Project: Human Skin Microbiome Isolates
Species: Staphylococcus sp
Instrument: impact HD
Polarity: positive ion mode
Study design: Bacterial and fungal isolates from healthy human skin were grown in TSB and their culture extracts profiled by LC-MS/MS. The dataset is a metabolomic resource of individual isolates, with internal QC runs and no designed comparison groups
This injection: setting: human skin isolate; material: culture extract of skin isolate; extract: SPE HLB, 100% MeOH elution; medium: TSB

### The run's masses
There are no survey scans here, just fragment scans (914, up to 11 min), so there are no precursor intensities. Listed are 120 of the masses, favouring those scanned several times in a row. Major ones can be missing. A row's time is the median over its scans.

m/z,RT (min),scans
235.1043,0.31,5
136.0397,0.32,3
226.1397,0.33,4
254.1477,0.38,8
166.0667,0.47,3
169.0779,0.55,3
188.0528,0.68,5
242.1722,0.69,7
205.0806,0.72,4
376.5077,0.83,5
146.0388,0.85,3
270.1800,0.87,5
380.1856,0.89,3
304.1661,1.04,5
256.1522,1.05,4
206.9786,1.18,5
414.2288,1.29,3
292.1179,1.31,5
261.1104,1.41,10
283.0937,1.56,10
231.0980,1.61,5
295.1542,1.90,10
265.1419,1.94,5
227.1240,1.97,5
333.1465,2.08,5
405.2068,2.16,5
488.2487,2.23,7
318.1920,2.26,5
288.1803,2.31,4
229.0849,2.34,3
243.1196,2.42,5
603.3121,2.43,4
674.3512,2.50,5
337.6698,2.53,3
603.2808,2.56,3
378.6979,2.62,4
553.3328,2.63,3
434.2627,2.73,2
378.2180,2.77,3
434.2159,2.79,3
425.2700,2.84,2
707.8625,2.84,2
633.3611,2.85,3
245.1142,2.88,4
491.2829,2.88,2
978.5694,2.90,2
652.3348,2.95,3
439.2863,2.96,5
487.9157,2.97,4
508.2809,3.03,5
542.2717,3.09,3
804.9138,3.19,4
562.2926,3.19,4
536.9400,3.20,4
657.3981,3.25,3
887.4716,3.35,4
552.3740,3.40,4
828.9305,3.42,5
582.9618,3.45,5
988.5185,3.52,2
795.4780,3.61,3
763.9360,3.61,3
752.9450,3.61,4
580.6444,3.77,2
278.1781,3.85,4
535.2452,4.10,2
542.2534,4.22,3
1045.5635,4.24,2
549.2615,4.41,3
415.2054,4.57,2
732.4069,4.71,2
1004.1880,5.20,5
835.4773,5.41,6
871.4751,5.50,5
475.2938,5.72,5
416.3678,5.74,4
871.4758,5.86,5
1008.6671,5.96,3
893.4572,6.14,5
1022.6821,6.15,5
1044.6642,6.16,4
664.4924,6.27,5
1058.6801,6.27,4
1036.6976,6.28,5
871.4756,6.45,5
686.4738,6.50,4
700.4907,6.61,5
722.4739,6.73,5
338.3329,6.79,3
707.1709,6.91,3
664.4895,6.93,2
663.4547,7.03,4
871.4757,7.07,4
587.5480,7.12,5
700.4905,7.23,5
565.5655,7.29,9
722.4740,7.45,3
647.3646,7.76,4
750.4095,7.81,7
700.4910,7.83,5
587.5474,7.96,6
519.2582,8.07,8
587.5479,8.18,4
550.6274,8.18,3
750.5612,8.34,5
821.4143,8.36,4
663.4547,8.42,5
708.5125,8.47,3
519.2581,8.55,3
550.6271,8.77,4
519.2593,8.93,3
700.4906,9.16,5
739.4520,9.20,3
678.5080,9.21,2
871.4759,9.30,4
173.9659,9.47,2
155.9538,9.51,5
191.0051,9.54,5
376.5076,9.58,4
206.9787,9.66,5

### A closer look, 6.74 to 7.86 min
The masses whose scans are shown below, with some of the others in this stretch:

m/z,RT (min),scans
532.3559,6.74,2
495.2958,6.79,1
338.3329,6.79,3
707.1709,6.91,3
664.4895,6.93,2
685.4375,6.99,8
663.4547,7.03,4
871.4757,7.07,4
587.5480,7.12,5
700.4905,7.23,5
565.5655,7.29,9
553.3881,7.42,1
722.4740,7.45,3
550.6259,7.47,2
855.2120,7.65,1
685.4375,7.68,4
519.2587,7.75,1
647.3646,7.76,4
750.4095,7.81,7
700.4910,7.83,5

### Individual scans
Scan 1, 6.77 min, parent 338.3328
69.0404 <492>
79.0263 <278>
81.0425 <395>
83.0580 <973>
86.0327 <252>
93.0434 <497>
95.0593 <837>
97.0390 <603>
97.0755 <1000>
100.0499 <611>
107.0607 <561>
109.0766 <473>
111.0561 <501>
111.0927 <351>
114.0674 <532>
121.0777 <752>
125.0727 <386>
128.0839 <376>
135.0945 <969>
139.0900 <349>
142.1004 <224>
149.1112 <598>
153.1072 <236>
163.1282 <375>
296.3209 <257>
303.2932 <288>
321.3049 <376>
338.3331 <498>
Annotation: Precursor loses NH3 to 321.3049, C2H2O to 296.3209. Small ions: 109.0766 C6H9N2+, 107.0607 C6H7N2+, 97.0755 C5H9N2+.

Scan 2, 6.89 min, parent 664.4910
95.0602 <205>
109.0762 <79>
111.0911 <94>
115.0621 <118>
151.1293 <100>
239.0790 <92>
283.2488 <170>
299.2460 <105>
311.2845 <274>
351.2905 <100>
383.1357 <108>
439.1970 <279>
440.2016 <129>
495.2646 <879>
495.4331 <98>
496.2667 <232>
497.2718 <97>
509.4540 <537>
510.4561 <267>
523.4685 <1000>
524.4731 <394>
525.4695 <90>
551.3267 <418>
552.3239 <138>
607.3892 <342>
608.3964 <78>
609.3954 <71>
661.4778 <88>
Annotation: Ion formula probably C35H71NO8P+.

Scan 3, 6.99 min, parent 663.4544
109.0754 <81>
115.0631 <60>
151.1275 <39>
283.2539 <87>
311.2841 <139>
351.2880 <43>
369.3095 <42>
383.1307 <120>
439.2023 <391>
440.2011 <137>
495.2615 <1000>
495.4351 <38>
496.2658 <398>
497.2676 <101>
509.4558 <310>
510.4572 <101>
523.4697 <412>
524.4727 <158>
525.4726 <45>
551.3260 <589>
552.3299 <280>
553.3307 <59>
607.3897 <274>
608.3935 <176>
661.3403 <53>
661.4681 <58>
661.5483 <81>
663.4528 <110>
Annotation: [M+H]+ of C42H63O4P; best candidate, uncertain: Tris(2,4-di-tert-butylphenyl)phosphate, CC(C)(C)c1ccc(OP(=O)(Oc2ccc(C(C)(C)C)cc2C(C)(C)C)Oc2ccc(C(C)(C)C)cc2C(C)(C)C)c(C(C)(C)C)c1.

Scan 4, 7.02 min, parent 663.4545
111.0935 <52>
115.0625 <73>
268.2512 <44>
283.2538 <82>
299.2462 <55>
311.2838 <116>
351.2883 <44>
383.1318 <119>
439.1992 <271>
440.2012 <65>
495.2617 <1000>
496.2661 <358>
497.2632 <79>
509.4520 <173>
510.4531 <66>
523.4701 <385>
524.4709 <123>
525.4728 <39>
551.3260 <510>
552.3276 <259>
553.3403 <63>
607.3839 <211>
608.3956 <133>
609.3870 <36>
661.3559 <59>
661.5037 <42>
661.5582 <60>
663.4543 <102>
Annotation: [M+H]+ of C42H63O4P; best candidate, uncertain: Tris(2,4-di-tert-butylphenyl)phosphate, CC(C)(C)c1ccc(OP(=O)(Oc2ccc(C(C)(C)C)cc2C(C)(C)C)Oc2ccc(C(C)(C)C)cc2C(C)(C)C)c(C(C)(C)C)c1.

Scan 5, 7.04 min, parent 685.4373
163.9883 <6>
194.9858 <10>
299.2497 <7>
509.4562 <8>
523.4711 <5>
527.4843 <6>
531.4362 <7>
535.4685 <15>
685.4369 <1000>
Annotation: Ion formula C42H63NaO4P+; adduct and structure open. This ion alone may not settle the call.

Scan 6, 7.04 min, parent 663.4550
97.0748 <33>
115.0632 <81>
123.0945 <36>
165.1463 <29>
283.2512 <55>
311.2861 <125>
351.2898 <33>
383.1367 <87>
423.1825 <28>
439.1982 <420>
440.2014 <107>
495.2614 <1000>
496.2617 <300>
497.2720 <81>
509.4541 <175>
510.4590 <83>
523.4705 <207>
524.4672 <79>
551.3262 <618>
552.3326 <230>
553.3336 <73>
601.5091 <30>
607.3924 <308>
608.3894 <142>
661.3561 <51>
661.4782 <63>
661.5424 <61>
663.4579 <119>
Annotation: Ion formula C42H64O4P+; adduct and structure open. A better scan would help confirm this.

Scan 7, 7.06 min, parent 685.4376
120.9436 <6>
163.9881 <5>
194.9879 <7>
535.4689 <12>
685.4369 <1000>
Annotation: Ion formula C42H63NaO4P+; adduct and structure open. This ion alone may not settle the call.

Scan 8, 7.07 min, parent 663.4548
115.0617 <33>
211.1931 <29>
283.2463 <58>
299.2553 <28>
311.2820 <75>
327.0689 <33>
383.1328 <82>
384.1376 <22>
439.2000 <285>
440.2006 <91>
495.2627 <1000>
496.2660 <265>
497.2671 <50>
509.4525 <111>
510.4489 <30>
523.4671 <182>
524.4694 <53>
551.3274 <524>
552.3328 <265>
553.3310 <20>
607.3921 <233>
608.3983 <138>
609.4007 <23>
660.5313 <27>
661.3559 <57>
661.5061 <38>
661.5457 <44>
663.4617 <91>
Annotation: Ion formula C42H64O4P+; adduct and structure open. A better scan would help confirm this.

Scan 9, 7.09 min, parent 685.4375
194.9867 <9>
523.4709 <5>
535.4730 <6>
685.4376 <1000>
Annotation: Ion formula C42H63NaO4P+; adduct and structure open. This ion alone may not settle the call.

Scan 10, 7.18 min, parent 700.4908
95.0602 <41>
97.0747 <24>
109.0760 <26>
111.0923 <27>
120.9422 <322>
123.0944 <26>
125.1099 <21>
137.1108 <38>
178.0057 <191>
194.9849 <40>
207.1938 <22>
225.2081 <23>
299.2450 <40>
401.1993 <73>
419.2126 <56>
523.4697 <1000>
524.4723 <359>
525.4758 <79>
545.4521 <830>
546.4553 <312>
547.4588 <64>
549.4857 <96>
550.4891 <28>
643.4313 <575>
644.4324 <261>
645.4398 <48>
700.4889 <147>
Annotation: Ion C36H72NNaO8P+, likely [M+Na]+ of C36H72NO8P; structure open. Likely class: Glycerophospholipids.
Peak assignments: 523.4697 C31H64NaO4+; 545.4521 C33H62NaO4+; 549.4857 C33H66NaO4+; 643.4313 C33H65NaO8P+; 700.4889 C36H72NNaO8P+ precursor

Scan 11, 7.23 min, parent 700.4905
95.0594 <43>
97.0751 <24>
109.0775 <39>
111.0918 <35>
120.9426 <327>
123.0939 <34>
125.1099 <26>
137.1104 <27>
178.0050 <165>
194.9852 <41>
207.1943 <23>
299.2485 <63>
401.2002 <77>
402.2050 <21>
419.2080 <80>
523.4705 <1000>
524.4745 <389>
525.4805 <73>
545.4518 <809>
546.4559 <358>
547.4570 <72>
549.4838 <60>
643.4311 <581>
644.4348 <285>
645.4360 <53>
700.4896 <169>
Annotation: Ion C36H72NNaO8P+, likely [M+Na]+ of C36H72NO8P; structure open. Likely class: Glycerophospholipids.
Peak assignments: 549.4838 C33H66NaO4+; 643.4311 C33H65NaO8P+; 700.4896 C36H72NNaO8P+ precursor

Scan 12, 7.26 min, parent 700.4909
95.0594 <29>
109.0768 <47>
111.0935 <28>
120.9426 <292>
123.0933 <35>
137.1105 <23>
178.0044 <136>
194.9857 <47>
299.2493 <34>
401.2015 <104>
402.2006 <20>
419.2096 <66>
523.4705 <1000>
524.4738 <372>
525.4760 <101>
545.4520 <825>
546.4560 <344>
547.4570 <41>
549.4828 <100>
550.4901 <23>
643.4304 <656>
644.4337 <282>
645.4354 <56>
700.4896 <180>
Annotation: Ion C36H72NNaO8P+, likely [M+Na]+ of C36H72NO8P; structure open. Likely class: Glycerophospholipids.
Peak assignments: 643.4304 C33H65NaO8P+; 700.4896 C36H72NNaO8P+ precursor

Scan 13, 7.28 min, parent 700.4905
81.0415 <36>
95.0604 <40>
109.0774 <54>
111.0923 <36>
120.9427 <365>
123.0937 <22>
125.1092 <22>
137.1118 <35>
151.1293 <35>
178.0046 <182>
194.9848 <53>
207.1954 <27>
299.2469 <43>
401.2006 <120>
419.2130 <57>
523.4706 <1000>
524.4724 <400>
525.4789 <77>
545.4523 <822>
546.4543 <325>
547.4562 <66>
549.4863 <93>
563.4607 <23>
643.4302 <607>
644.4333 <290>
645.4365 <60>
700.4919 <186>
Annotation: Ion C36H72NNaO8P+, likely [M+Na]+ of C36H72NO8P; structure open. Likely class: Glycerophospholipids.
Peak assignments: 545.4523 C33H62NaO4+; 643.4302 C33H65NaO8P+; 700.4919 C36H72NNaO8P+ precursor

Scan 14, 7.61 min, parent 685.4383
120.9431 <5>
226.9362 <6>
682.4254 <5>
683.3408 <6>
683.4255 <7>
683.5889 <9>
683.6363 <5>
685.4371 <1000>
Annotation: Ion formula probably C42H63NaO4P+. This ion alone may not settle the call.

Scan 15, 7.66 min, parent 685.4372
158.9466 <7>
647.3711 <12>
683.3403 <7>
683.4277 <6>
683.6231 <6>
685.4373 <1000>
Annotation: Ion formula C42H63NaO4P+; adduct and structure open. This ion alone may not settle the call.

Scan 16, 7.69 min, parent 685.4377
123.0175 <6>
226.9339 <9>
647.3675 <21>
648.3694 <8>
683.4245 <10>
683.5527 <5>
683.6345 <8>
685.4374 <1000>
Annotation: Ion formula C42H63NaO4P+; adduct and structure open. This ion alone may not settle the call.

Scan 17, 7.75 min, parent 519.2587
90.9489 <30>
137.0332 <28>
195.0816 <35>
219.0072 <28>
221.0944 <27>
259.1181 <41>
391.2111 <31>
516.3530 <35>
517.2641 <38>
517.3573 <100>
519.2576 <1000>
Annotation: Ion formula probably C27H34F3N4O3+.

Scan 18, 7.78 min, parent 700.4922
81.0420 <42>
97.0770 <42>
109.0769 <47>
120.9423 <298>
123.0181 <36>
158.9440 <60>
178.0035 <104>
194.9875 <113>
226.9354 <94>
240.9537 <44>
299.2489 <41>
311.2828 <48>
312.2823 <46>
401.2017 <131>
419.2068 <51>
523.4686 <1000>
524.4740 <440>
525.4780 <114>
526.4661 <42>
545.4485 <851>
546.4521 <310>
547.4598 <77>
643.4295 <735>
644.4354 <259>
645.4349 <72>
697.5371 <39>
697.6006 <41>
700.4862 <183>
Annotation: Ion C36H72NNaO8P+, likely [M+Na]+ of C36H72NO8P; structure open. Likely class: Glycerophospholipids.
Peak assignments: 523.4686 C31H64NaO4+; 643.4295 C33H65NaO8P+; 700.4862 C36H72NNaO8P+ precursor

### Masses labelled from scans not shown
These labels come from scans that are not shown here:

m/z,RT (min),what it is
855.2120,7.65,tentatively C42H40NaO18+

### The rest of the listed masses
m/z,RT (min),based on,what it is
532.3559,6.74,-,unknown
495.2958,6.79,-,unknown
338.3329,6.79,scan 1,unknown
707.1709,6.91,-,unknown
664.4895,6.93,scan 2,tentatively C35H71NO8P+
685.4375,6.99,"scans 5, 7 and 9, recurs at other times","probably C42H63NaO4P+ (perhaps background, or a peak's tail)"
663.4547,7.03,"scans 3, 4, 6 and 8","tentatively Tris(2,4-di-tert-butylphenyl)phosphate, C42H63O4P [M+H]+, usually a lab contaminant"
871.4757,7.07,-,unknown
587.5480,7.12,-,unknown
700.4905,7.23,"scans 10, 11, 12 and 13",probably C36H72NO8P [M+Na]+
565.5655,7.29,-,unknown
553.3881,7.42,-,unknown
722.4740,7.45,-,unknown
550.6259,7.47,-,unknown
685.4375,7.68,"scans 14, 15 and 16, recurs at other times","tentatively C42H63NaO4P+ (perhaps background, or a peak's tail)"
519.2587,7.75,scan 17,tentatively C27H34F3N4O3+
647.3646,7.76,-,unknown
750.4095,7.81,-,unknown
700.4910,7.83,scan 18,probably C36H72NO8P [M+Na]+